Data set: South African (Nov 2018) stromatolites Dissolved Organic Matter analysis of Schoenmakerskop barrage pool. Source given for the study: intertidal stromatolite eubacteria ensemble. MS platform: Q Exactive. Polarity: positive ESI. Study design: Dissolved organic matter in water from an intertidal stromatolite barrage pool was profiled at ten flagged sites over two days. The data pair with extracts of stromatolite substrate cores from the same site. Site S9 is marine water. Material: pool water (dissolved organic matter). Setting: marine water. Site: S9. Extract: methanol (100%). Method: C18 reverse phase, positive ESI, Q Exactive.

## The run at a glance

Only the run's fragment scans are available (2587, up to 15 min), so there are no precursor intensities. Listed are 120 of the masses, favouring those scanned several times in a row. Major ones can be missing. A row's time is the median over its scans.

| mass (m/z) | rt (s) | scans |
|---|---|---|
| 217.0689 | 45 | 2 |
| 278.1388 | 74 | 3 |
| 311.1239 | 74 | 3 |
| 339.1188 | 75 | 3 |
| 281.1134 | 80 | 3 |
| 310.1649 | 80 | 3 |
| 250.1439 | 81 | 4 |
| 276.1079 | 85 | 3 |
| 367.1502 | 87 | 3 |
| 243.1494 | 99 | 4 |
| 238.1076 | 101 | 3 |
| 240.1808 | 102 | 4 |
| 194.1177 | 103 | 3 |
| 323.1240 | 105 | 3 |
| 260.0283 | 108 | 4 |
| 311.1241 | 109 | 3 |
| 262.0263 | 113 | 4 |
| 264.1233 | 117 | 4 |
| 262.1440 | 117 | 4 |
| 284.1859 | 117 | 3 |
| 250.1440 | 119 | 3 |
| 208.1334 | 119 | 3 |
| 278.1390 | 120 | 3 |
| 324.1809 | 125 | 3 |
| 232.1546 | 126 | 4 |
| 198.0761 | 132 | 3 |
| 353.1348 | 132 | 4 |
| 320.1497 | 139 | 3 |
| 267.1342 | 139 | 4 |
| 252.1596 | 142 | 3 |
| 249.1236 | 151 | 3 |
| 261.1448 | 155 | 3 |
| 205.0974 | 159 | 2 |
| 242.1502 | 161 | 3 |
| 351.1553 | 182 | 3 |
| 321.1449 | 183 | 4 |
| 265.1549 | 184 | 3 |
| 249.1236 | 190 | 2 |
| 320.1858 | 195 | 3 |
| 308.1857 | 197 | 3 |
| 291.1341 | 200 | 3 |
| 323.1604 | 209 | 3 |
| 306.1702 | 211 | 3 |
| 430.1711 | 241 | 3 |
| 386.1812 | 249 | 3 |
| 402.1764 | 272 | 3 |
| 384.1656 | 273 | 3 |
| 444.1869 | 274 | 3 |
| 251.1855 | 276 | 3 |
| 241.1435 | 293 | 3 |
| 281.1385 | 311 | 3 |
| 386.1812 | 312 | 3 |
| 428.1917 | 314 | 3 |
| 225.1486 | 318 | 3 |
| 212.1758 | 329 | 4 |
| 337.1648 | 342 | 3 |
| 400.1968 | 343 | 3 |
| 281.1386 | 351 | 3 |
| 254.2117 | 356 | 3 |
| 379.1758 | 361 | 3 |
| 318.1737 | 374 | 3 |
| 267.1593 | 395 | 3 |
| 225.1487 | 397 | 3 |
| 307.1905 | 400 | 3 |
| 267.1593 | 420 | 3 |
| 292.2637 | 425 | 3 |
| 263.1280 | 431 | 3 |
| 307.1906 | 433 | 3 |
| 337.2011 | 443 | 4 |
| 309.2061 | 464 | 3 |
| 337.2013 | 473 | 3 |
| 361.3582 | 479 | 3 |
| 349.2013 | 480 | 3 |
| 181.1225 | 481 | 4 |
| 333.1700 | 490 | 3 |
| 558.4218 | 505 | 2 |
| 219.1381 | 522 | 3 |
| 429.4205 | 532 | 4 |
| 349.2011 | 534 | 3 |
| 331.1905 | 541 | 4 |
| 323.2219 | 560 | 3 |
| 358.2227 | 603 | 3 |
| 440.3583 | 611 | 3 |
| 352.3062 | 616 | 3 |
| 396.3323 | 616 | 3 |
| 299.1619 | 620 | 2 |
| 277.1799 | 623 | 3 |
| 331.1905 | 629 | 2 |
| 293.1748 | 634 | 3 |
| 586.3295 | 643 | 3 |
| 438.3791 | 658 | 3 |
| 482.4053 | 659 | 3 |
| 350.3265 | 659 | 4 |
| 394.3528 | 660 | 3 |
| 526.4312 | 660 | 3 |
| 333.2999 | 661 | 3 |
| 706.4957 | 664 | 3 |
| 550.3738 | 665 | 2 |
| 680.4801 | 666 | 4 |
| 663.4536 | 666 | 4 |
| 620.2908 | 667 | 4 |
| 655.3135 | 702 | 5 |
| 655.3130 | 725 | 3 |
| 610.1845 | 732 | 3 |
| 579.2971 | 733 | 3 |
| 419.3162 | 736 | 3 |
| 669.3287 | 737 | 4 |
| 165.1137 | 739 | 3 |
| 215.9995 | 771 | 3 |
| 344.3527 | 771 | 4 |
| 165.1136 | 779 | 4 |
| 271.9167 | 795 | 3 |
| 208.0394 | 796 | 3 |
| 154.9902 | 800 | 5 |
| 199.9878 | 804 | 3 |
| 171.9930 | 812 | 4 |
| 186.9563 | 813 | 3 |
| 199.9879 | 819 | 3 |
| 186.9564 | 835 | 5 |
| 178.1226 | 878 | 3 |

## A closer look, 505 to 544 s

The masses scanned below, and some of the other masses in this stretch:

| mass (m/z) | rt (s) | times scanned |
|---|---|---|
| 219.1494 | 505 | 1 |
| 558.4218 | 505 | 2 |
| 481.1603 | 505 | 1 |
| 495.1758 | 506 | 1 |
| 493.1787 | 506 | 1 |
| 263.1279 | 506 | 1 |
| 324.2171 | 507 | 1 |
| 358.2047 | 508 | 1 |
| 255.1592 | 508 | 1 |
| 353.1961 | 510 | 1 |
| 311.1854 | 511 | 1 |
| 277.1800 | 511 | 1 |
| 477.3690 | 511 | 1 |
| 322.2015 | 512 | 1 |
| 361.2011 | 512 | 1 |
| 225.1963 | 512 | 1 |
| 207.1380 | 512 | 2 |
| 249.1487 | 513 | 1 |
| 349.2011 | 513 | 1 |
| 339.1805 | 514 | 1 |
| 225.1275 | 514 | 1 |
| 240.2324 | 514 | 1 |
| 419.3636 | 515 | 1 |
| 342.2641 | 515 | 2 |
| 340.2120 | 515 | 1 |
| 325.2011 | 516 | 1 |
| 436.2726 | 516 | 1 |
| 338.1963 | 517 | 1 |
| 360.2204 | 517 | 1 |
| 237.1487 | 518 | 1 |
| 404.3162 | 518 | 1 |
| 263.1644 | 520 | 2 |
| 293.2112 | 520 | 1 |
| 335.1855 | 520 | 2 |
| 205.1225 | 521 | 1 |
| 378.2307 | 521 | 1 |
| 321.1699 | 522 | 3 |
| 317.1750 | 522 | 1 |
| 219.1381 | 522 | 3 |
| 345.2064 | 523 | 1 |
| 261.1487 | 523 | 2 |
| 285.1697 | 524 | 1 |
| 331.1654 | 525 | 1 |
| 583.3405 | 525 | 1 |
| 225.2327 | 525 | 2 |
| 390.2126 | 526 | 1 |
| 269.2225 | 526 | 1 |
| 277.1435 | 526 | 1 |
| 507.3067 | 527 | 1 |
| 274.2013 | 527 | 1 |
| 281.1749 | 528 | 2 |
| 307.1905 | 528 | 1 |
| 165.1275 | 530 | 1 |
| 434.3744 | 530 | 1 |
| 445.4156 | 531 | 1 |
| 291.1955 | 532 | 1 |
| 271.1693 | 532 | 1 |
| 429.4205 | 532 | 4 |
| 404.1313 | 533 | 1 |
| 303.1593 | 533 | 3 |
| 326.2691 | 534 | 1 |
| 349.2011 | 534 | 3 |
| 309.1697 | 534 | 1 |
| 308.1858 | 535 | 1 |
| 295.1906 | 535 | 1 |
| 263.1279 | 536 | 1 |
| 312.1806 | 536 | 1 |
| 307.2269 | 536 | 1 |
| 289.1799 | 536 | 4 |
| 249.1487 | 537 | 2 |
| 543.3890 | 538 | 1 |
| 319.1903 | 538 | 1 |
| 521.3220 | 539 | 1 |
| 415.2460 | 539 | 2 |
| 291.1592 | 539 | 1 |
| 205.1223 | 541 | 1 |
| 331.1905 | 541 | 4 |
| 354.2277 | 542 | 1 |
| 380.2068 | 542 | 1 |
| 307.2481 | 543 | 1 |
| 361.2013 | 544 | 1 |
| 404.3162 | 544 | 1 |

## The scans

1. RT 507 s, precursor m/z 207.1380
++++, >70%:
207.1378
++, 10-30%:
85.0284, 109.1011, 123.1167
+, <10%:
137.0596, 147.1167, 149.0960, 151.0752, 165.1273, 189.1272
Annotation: Composition C13H19O2+; not identified further. Confidence 0.99.
Peaks:
85.0284: C4H5O2+
109.1011: C8H13+ (C5H6O2 lost)
123.1167: C9H15+ (C4H4O2 lost)
137.0596: C8H9O2+ (C5H10 lost)
147.1167: C11H15+ (C2H4O2 lost)
149.0960: C10H13O+ (C3H6O lost)
151.0752: C9H11O2+ (C4H8 lost)
165.1273: C11H17O+ (C2H2O lost)
189.1272: C13H17O+ (H2O lost)
207.1378: C13H19O2+ precursor

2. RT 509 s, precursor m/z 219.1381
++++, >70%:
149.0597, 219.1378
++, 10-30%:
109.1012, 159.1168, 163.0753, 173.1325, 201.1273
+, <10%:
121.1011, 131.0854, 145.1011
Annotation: Composition C14H19O2+; not identified further. Confidence 1.00.
Peaks:
109.1012: C8H13+
121.1011: C9H13+ (C5H6O2 lost)
131.0854: C10H11+ (C4H8O2 lost)
145.1011: C11H13+ (C3H6O2 lost)
149.0597: C9H9O2+ (C5H10 lost)
159.1168: C12H15+ (C2H4O2 lost)
163.0753: C10H11O2+ (C4H8 lost)
173.1325: C13H17+ (CH2O2 lost)
201.1273: C14H17O+ (H2O lost)
219.1378: C14H19O2+ precursor

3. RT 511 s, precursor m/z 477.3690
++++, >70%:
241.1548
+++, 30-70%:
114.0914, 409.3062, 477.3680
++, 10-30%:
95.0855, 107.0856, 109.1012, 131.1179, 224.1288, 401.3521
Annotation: Best ion formula, uncertain: C28H49N2O4+. Confidence 0.77.
Peaks:
95.0855: C7H11+
107.0856: C8H11+
109.1012: C8H13+
114.0914: C6H12NO+
131.1179: C6H15N2O+
224.1288: C12H18NO3+
241.1548: C12H21N2O3+
401.3521: C26H45N2O+ (C2H4O3 lost)
409.3062: C23H41N2O4+ (C5H8 lost)
477.3680: C28H49N2O4+ precursor

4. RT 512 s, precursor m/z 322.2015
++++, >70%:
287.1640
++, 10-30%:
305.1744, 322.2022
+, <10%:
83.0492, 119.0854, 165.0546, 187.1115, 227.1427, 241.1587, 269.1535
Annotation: Likely formula C18H24O4 ([M+NH4]+, ion C18H28NO4+). Confidence 0.98.
Ranked candidates for C18H24O4 [M+NH4]+:
CC1=CC(=O)C(C)(CCC(=O)O)C2C3CC4CC12CC4(C)O3 (0.14)
CC(C=CC1(O)C(C)=C(C2CC2)C(=O)CC1(C)C)=CC(=O)O (0.13)
C=CCC1=C(C)C(O)(C=CC(C)=CC(=O)O)C(C)(C)CC1=O (0.06)
CC12CCC34CC3(CC(=O)O)C(=O)CCC4C1(C)CCC2=O (0.06)
not listed (0.61)
Peaks:
83.0492: C5H7O+
119.0854: C9H11+
165.0546: C9H9O3+
187.1115: C13H15O+
227.1427: C16H19O+
241.1587: C17H21O+
269.1535: C18H21O2+ (2 H2O + NH3 lost)
287.1640: C18H23O3+ (H2O + NH3 lost)
305.1744: C18H25O4+ (NH3 lost)
322.2022: C18H28NO4+ precursor

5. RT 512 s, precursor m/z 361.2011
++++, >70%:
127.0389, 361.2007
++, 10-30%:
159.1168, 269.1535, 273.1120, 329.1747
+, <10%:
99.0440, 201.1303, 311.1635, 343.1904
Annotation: Composition C21H29O5+; not identified further. Confidence 1.00.
Peaks:
99.0440: C5H7O2+
127.0389: C6H7O3+
159.1168: C12H15+
269.1535: C18H21O2+ (C3H8O3 lost)
273.1120: C16H17O4+ (C5H12O lost)
311.1635: C20H23O3+
329.1747: C20H25O4+ (CH4O lost)
343.1904: C21H27O4+ (H2O lost)
361.2007: C21H29O5+ precursor

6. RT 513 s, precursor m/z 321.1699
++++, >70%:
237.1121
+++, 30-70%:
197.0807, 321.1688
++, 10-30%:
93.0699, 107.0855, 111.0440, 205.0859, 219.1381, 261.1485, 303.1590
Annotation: Composition C18H25O5+; not identified further. Confidence 1.00.
Peaks:
93.0699: C7H9+
107.0855: C8H11+
111.0440: C6H7O2+
197.0807: C10H13O4+
205.0859: C12H13O3+
219.1381: C14H19O2+
237.1121: C13H17O4+ (C5H8O lost)
261.1485: C16H21O3+ (C2H4O2 lost)
303.1590: C18H23O4+ (H2O lost)
321.1688: C18H25O5+ precursor

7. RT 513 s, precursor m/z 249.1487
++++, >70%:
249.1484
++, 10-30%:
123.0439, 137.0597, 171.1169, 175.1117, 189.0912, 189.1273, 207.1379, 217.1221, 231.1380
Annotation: Composition C15H21O3+; not identified further. Confidence 1.00.
Peaks:
123.0439: C7H7O2+
137.0597: C8H9O2+
171.1169: C13H15+ (C2H6O3 lost)
175.1117: C12H15O+ (C3H6O2 lost)
189.0912: C12H13O2+ (C3H8O lost)
189.1273: C13H17O+ (C2H4O2 lost)
207.1379: C13H19O2+ (C2H2O lost)
217.1221: C14H17O2+ (CH4O lost)
231.1380: C15H19O2+ (H2O lost)
249.1484: C15H21O3+ precursor

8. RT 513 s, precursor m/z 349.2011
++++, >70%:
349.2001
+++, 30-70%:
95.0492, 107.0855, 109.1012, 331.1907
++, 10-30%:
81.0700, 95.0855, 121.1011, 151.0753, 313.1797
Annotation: Likely formula C20H28O5 ([M+H]+, ion C20H29O5+). Confidence 0.71.
Peaks:
81.0700: C6H9+
95.0492: C6H7O+
95.0855: C7H11+
107.0855: C8H11+
109.1012: C8H13+
121.1011: C9H13+
151.0753: C9H11O2+
313.1797: C20H25O3+ (2 H2O lost)
331.1907: C20H27O4+ (H2O lost)
349.2001: C20H29O5+ precursor

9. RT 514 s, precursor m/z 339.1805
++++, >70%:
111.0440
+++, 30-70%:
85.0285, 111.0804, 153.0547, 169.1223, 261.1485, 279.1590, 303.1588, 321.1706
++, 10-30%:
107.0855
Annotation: Composition C18H27O6+; not identified further. Confidence 1.00.
Peaks:
85.0285: C4H5O2+
107.0855: C8H11+
111.0440: C6H7O2+
111.0804: C7H11O+
153.0547: C8H9O3+
169.1223: C10H17O2+
261.1485: C16H21O3+ (C2H6O3 lost)
279.1590: C16H23O4+ (C2H4O2 lost)
303.1588: C18H23O4+ (2 H2O lost)
321.1706: C18H25O5+ (H2O lost)

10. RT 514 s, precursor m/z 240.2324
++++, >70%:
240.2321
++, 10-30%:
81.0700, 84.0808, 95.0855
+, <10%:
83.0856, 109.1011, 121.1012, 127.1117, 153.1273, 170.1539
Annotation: Composition C15H30NO+; not identified further. Confidence 0.99.
Peaks:
81.0700: C6H9+
83.0856: C6H11+
84.0808: C5H10N+
95.0855: C7H11+
109.1011: C8H13+
121.1012: C9H13+
127.1117: C8H15O+
153.1273: C10H17O+ (C5H13N lost)
170.1539: C10H20NO+ (C5H10 lost)
240.2321: C15H30NO+ precursor

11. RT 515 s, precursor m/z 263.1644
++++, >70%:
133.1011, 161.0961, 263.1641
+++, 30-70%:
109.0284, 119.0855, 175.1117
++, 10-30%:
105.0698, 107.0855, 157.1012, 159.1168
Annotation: Composition C16H23O3+; not identified further. Confidence 1.00.
Peaks:
105.0698: C8H9+
107.0855: C8H11+
109.0284: C6H5O2+
119.0855: C9H11+
133.1011: C10H13+
157.1012: C12H13+
159.1168: C12H15+
161.0961: C11H13O+
175.1117: C12H15O+ (C4H8O2 lost)
263.1641: C16H23O3+ precursor

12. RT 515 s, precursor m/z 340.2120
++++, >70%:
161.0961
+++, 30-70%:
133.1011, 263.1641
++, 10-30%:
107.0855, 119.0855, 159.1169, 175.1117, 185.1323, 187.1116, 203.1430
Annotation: Composition C18H30NO5+; not identified further. Confidence 1.00.
Peaks:
107.0855: C8H11+
119.0855: C9H11+
133.1011: C10H13+
159.1169: C12H15+
161.0961: C11H13O+
175.1117: C12H15O+
185.1323: C14H17+
187.1116: C13H15O+
203.1430: C14H19O+
263.1641: C16H23O3+ (C2H7NO2 lost)

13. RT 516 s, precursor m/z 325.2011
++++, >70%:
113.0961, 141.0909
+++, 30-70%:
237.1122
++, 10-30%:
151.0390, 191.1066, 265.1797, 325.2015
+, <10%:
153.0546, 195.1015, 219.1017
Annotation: Composition C18H29O5+; not identified further. Confidence 0.91.
Peaks:
113.0961: C7H13O+
141.0909: C8H13O2+
151.0390: C8H7O3+
153.0546: C8H9O3+
191.1066: C12H15O2+
195.1015: C11H15O3+
237.1122: C13H17O4+ (C5H12O lost)
265.1797: C16H25O3+ (C2H4O2 lost)
325.2015: C18H29O5+ precursor

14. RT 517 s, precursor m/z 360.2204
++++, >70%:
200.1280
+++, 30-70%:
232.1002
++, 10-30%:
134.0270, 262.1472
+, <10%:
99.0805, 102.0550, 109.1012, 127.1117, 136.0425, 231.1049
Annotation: Best ion formula, uncertain: C18H34NO4S+. Confidence 0.67.
Peaks:
102.0550: C4H8NO2+
109.1012: C8H13+
127.1117: C8H15O+
134.0270: C4H8NO2S+
200.1280: C10H18NO3+
231.1049: C11H19O3S+
232.1002: C10H18NO3S+
262.1472: C12H24NO3S+ (C6H10O lost)

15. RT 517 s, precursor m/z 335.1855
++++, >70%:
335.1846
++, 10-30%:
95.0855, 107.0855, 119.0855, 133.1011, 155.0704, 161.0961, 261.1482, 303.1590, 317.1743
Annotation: Composition C19H27O5+; not identified further. Confidence 1.00.
Peaks:
95.0855: C7H11+
107.0855: C8H11+
119.0855: C9H11+
133.1011: C10H13+
155.0704: C8H11O3+
161.0961: C11H13O+
261.1482: C16H21O3+ (C3H6O2 lost)
303.1590: C18H23O4+ (CH4O lost)
317.1743: C19H25O4+ (H2O lost)
335.1846: C19H27O5+ precursor

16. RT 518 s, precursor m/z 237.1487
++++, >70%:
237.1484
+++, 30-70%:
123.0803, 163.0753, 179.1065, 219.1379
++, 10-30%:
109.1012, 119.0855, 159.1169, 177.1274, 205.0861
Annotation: Composition C14H21O3+; not identified further. Confidence 1.00.
Peaks:
109.1012: C8H13+
119.0855: C9H11+
123.0803: C8H11O+
159.1169: C12H15+ (C2H6O3 lost)
163.0753: C10H11O2+ (C4H10O lost)
177.1274: C12H17O+ (C2H4O2 lost)
179.1065: C11H15O2+ (C3H6O lost)
219.1379: C14H19O2+ (H2O lost)
237.1484: C14H21O3+ precursor

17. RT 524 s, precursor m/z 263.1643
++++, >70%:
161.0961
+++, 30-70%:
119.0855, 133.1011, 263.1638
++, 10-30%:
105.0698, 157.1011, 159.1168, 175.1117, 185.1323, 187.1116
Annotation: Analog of Damsin (C=C1C(=O)OC2C1CCC(C)C1CCC(=O)C12C); mass difference +14.0157, +CH2. 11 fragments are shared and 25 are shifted. That gives C16H22O3 ([M+H]+). The scaffold is a hypothesis.
Peaks:
105.0698: C8H9+
119.0855: C9H11+
133.1011: C10H13+
157.1011: C12H13+
159.1168: C12H15+
161.0961: C11H13O+
175.1117: C12H15O+ (C4H8O2 lost)
185.1323: C14H17+ (C2H6O3 lost)
187.1116: C13H15O+ (C3H8O2 lost)
263.1638: C16H23O3+ precursor

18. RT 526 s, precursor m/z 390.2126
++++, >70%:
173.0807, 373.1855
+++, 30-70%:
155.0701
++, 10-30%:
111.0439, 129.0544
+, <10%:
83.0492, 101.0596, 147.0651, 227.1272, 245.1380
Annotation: Likely formula C18H28O8 ([M+NH4]+, ion C18H32NO8+). Confidence 0.99. Class: Carboxylic acids and derivatives.
Ranked candidates for C18H28O8 [M+NH4]+:
O=C1CCCCC(=O)OCCOC(=O)CCCCC(=O)OCCCCO1 (in silico) (0.11)
not listed (0.89)
Peaks:
83.0492: C5H7O+
101.0596: C5H9O2+
111.0439: C6H7O2+
129.0544: C6H9O3+
147.0651: C6H11O4+
155.0701: C8H11O3+
173.0807: C8H13O4+
227.1272: C12H19O4+
245.1380: C12H21O5+
373.1855: C18H29O8+ (NH3 lost)

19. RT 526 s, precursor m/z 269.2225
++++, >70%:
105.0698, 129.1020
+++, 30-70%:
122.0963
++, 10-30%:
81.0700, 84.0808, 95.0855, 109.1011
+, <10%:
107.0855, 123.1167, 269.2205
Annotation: Best ion formula, uncertain: C15H29N2O2+. Confidence 0.52.
Peaks:
81.0700: C6H9+
84.0808: C5H10N+
95.0855: C7H11+
105.0698: C8H9+
107.0855: C8H11+
109.1011: C8H13+
122.0963: C8H12N+
123.1167: C9H15+
129.1020: C6H13N2O+
269.2205: C15H29N2O2+ precursor

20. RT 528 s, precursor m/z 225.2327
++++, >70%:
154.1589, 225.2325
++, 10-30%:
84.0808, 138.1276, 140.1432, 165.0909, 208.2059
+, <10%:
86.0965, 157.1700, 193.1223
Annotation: Likely formula C14H28N2 ([M+H]+, ion C14H29N2+). Confidence 0.90.
Peaks:
84.0808: C5H10N+
86.0965: C5H12N+
138.1276: C9H16N+ (C5H13N lost)
140.1432: C9H18N+ (C5H11N lost)
154.1589: C10H20N+ (C4H9N lost)
157.1700: C9H21N2+ (C5H8 lost)
208.2059: C14H26N+ (NH3 lost)
225.2325: C14H29N2+ precursor

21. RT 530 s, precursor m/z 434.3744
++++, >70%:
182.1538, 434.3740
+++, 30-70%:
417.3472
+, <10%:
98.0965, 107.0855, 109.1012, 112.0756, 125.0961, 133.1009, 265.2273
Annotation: Composition C26H48N3O2+; not identified further. Confidence 0.99.
Peaks:
98.0965: C6H12N+
107.0855: C8H11+
109.1012: C8H13+
112.0756: C6H10NO+
125.0961: C8H13O+
133.1009: C10H13+
182.1538: C11H20NO+
265.2273: C16H29N2O+
417.3472: C26H45N2O2+ (NH3 lost)
434.3740: C26H48N3O2+ precursor

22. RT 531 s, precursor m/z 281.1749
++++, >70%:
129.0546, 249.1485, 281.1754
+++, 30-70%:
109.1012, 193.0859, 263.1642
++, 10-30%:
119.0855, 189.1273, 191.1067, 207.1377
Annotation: Composition C16H25O4+; not identified further. Confidence 1.00.
Peaks:
109.1012: C8H13+
119.0855: C9H11+
129.0546: C6H9O3+
189.1273: C13H17O+ (C3H8O3 lost)
191.1067: C12H15O2+ (C4H10O2 lost)
193.0859: C11H13O3+ (C5H12O lost)
207.1377: C13H19O2+ (C3H6O2 lost)
249.1485: C15H21O3+ (CH4O lost)
263.1642: C16H23O3+ (H2O lost)
281.1754: C16H25O4+ precursor

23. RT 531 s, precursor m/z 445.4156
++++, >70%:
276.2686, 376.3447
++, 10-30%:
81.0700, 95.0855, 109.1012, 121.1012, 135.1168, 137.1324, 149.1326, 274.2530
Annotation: Composition C29H53N2O+; not identified further. Confidence 0.97.
Peaks:
81.0700: C6H9+
95.0855: C7H11+
109.1012: C8H13+
121.1012: C9H13+
135.1168: C10H15+
137.1324: C10H17+
149.1326: C11H17+
274.2530: C19H32N+
276.2686: C19H34N+
376.3447: C24H44N2O+•

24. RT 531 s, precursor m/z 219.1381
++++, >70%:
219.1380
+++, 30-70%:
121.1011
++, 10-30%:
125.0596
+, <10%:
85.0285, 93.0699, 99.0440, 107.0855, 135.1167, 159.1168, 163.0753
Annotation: Composition C14H19O2+; not identified further. Confidence 1.00.
Peaks:
85.0285: C4H5O2+
93.0699: C7H9+
99.0440: C5H7O2+
107.0855: C8H11+
121.1011: C9H13+ (C5H6O2 lost)
125.0596: C7H9O2+ (C7H10 lost)
135.1167: C10H15+ (C4H4O2 lost)
159.1168: C12H15+ (C2H4O2 lost)
163.0753: C10H11O2+ (C4H8 lost)
219.1380: C14H19O2+ precursor

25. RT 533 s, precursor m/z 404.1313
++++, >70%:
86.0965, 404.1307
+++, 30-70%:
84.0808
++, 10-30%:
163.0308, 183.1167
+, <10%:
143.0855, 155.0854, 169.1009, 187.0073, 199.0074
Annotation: By mass alone: 169.1009 C13H13+, 143.0855 C11H11+, 86.0965 C5H12N+, 84.0808 C5H10N+.

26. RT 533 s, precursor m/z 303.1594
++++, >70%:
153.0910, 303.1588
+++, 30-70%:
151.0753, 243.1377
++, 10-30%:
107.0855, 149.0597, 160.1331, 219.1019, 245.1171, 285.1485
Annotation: Composition C18H23O4+; not identified further. Confidence 1.00.
Peaks:
107.0855: C8H11+
149.0597: C9H9O2+
151.0753: C9H11O2+
153.0910: C9H13O2+
219.1019: C13H15O3+ (C5H8O lost)
243.1377: C16H19O2+ (C2H4O2 lost)
245.1171: C15H17O3+ (C3H6O lost)
285.1485: C18H21O3+ (H2O lost)
303.1588: C18H23O4+ precursor

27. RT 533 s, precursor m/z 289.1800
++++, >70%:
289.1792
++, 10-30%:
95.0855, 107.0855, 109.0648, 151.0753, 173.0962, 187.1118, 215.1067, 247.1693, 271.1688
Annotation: Composition C18H25O3+; not identified further. Confidence 0.99.
Peaks:
95.0855: C7H11+
107.0855: C8H11+
109.0648: C7H9O+
151.0753: C9H11O2+
173.0962: C12H13O+
187.1118: C13H15O+
215.1067: C14H15O2+ (C4H10O lost)
247.1693: C16H23O2+ (C2H2O lost)
271.1688: C18H23O2+ (H2O lost)
289.1792: C18H25O3+ precursor

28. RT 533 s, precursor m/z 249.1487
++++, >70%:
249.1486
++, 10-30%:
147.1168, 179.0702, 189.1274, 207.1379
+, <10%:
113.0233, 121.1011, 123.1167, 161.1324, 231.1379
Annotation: Composition C15H21O3+; not identified further. Confidence 1.00.
Peaks:
113.0233: C5H5O3+
121.1011: C9H13+
123.1167: C9H15+
147.1168: C11H15+
161.1324: C12H17+ (C3H4O3 lost)
179.0702: C10H11O3+ (C5H10 lost)
189.1274: C13H17O+ (C2H4O2 lost)
207.1379: C13H19O2+ (C2H2O lost)
231.1379: C15H19O2+ (H2O lost)
249.1486: C15H21O3+ precursor

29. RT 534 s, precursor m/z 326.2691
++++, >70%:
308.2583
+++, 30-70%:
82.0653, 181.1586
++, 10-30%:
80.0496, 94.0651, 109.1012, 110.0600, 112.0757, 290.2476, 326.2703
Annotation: Composition C19H36NO3+; not identified further. Confidence 0.99.
Peaks:
80.0496: C5H6N+
82.0653: C5H8N+
94.0651: C6H8N+
109.1012: C8H13+
110.0600: C6H8NO+
112.0757: C6H10NO+
181.1586: C12H21O+
290.2476: C19H32NO+ (2 H2O lost)
308.2583: C19H34NO2+ (H2O lost)
326.2703: C19H36NO3+ precursor

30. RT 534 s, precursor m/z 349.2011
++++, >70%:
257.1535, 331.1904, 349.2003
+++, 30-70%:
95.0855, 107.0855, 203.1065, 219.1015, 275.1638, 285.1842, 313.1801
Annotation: Likely formula C20H28O5 ([M+H]+, ion C20H29O5+). Confidence 0.88.
Peaks:
95.0855: C7H11+
107.0855: C8H11+
203.1065: C13H15O2+
219.1015: C13H15O3+
257.1535: C17H21O2+ (C3H8O3 lost)
275.1638: C17H23O3+ (C3H6O2 lost)
285.1842: C19H25O2+ (CH2O2 + H2O lost)
313.1801: C20H25O3+ (2 H2O lost)
331.1904: C20H27O4+ (H2O lost)
349.2003: C20H29O5+ precursor

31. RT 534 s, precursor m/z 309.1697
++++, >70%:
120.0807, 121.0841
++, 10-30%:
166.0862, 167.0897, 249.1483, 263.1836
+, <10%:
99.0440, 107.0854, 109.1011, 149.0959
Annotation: Mass differences fit C2H4O2 to 249.1483. By mass alone: 149.0959 C10H13O+, 120.0807 C8H10N+, 109.1011 C8H13+, 99.0440 C5H7O2+.

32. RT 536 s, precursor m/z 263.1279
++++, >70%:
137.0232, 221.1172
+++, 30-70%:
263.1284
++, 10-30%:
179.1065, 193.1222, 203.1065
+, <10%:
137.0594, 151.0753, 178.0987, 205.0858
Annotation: Composition C15H19O4+; not identified further. Confidence 1.00.
Peaks:
137.0232: C7H5O3+
137.0594: C8H9O2+
151.0753: C9H11O2+
179.1065: C11H15O2+ (C4H4O2 lost)
193.1222: C12H17O2+ (C3H2O2 lost)
203.1065: C13H15O2+ (C2H4O2 lost)
205.0858: C12H13O3+ (C3H6O lost)
221.1172: C13H17O3+ (C2H2O lost)
263.1284: C15H19O4+ precursor

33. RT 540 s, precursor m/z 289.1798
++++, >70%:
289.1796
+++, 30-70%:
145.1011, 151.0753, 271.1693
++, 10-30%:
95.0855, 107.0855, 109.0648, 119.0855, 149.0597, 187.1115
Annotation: Composition C18H25O3+; not identified further. Confidence 1.00.
Peaks:
95.0855: C7H11+
107.0855: C8H11+
109.0648: C7H9O+
119.0855: C9H11+
145.1011: C11H13+
149.0597: C9H9O2+
151.0753: C9H11O2+
187.1115: C13H15O+
271.1693: C18H23O2+ (H2O lost)
289.1796: C18H25O3+ precursor

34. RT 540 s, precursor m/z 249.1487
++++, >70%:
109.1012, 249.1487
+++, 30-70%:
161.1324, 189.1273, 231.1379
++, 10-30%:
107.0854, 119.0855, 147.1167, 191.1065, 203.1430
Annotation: Composition C15H21O3+; not identified further. Confidence 1.00.
Peaks:
107.0854: C8H11+
109.1012: C8H13+
119.0855: C9H11+
147.1167: C11H15+
161.1324: C12H17+ (C3H4O3 lost)
189.1273: C13H17O+ (C2H4O2 lost)
191.1065: C12H15O2+ (C3H6O lost)
203.1430: C14H19O+ (CH2O2 lost)
231.1379: C15H19O2+ (H2O lost)
249.1487: C15H21O3+ precursor

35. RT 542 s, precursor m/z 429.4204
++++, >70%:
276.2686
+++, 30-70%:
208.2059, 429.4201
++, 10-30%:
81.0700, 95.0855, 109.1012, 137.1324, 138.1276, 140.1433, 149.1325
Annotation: [M+H]+ of C29H52N2; a weak lead is CC(C)=CCNCCCCN(CC=C(C)C)CC1C(C)=CCC2C(C)(C)CCCC12C or something close to it. Confidence 0.51.
Ranked candidates for C29H52N2 [M+H]+:
CC(C)=CCNCCCCN(CC=C(C)C)CC1C(C)=CCC2C(C)(C)CCCC12C (0.19)
CC(C)=CCCC(C)=CCCC(C)=CCNCCCCNCC=C(C)CCC=C(C)C (in silico) (0.10)
not listed (0.71)
Peaks:
81.0700: C6H9+
95.0855: C7H11+
109.1012: C8H13+
137.1324: C10H17+
138.1276: C9H16N+
140.1433: C9H18N+
149.1325: C11H17+
208.2059: C14H26N+
276.2686: C19H34N+
429.4201: C29H53N2+ precursor

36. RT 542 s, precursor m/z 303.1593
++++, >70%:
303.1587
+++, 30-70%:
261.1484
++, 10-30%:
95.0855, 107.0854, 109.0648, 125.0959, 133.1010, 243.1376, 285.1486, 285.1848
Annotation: Composition C18H23O4+; not identified further. Confidence 1.00.
Peaks:
95.0855: C7H11+
107.0854: C8H11+
109.0648: C7H9O+
125.0959: C8H13O+
133.1010: C10H13+
243.1376: C16H19O2+ (C2H4O2 lost)
261.1484: C16H21O3+ (C2H2O lost)
285.1486: C18H21O3+ (H2O lost)
303.1587: C18H23O4+ precursor

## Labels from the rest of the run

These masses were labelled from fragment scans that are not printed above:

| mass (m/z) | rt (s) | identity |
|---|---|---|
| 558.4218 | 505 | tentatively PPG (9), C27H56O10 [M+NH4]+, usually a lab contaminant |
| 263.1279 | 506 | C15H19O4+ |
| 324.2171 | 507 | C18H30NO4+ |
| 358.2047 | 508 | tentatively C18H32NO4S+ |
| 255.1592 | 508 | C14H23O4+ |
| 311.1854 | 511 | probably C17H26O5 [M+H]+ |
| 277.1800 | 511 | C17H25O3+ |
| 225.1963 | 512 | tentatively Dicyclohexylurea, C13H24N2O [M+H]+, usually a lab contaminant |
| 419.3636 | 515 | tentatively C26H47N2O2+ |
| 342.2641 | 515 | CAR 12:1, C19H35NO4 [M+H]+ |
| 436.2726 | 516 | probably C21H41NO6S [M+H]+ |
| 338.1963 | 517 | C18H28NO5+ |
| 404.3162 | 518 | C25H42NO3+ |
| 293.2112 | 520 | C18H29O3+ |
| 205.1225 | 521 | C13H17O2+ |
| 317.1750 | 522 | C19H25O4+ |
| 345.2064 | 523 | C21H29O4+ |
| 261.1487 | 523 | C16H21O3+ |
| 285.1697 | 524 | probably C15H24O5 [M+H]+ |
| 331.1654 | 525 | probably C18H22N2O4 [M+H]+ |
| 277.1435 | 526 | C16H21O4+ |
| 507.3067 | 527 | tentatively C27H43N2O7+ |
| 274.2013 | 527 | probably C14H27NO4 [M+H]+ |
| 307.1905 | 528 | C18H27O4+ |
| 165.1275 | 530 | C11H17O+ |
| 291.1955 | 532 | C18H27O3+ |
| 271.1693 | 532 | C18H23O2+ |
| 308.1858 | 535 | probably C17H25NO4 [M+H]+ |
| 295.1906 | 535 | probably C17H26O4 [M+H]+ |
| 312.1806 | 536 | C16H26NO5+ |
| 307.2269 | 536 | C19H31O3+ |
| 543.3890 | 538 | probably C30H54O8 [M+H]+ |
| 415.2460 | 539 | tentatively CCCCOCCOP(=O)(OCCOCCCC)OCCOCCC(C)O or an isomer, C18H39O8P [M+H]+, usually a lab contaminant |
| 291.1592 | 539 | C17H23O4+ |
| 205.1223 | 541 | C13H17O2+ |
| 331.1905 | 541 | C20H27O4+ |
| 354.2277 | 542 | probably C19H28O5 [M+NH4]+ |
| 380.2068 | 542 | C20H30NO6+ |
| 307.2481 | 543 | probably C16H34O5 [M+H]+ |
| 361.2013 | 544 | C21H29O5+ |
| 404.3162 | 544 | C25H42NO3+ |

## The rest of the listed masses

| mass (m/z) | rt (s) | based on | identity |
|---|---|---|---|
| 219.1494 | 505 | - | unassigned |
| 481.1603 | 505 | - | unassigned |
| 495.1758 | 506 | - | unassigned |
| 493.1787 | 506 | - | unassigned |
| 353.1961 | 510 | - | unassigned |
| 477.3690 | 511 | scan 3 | tentatively C28H49N2O4+ |
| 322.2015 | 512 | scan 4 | probably C18H24O4 [M+NH4]+ |
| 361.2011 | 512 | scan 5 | C21H29O5+ |
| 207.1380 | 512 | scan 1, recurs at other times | C13H19O2+ (perhaps background, or a peak's tail) |
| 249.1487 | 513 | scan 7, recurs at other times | C15H21O3+ (perhaps background, or a peak's tail) |
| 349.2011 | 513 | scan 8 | probably C20H28O5 [M+H]+ |
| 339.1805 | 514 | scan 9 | C18H27O6+ |
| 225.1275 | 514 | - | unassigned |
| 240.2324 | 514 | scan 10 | C15H30NO+ |
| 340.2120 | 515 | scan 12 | C18H30NO5+ |
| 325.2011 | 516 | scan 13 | C18H29O5+ |
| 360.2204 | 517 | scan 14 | tentatively C18H34NO4S+ |
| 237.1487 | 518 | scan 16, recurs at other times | C14H21O3+ (perhaps background, or a peak's tail) |
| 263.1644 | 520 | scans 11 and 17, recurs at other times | probably C16H22O3 [M+H]+ (perhaps background, or a peak's tail) |
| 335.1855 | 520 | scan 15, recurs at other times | C19H27O5+ (perhaps background, or a peak's tail) |
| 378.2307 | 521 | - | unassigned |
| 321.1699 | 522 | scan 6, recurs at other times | C18H25O5+ (perhaps background, or a peak's tail) |
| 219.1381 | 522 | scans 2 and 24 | C14H19O2+ |
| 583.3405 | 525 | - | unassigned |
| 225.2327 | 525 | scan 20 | probably C14H28N2 [M+H]+ |
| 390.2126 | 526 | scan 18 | probably C18H28O8 [M+NH4]+ |
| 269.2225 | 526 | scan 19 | tentatively C15H29N2O2+ |
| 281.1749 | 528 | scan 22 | C16H25O4+ |
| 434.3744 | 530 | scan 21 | C26H48N3O2+ |
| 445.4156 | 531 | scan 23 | C29H53N2O+ |
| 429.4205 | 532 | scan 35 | tentatively CC(C)=CCNCCCCN(CC=C(C)C)CC1C(C)=CCC2C(C)(C)CCCC12C or an isomer, C29H52N2 [M+H]+ |
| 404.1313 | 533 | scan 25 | unassigned |
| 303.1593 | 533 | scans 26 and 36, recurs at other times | C18H23O4+ (perhaps background, or a peak's tail) |
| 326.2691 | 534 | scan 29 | C19H36NO3+ |
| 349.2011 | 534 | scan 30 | probably C20H28O5 [M+H]+ |
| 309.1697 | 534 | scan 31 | unassigned |
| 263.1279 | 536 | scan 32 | C15H19O4+ |
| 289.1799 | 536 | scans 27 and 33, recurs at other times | C18H25O3+ (perhaps background, or a peak's tail) |
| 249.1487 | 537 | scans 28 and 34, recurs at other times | C15H21O3+ (perhaps background, or a peak's tail) |
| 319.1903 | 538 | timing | probably [M+H-H2O]+ of the molecule that gives 354.2277 (C19H28O5) |
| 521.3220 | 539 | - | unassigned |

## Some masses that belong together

- At 542 s, 2 masses probably come from one molecule, C19H28O5: 354.2277 [M+NH4]+ and 319.1903 [M+H-H2O]+.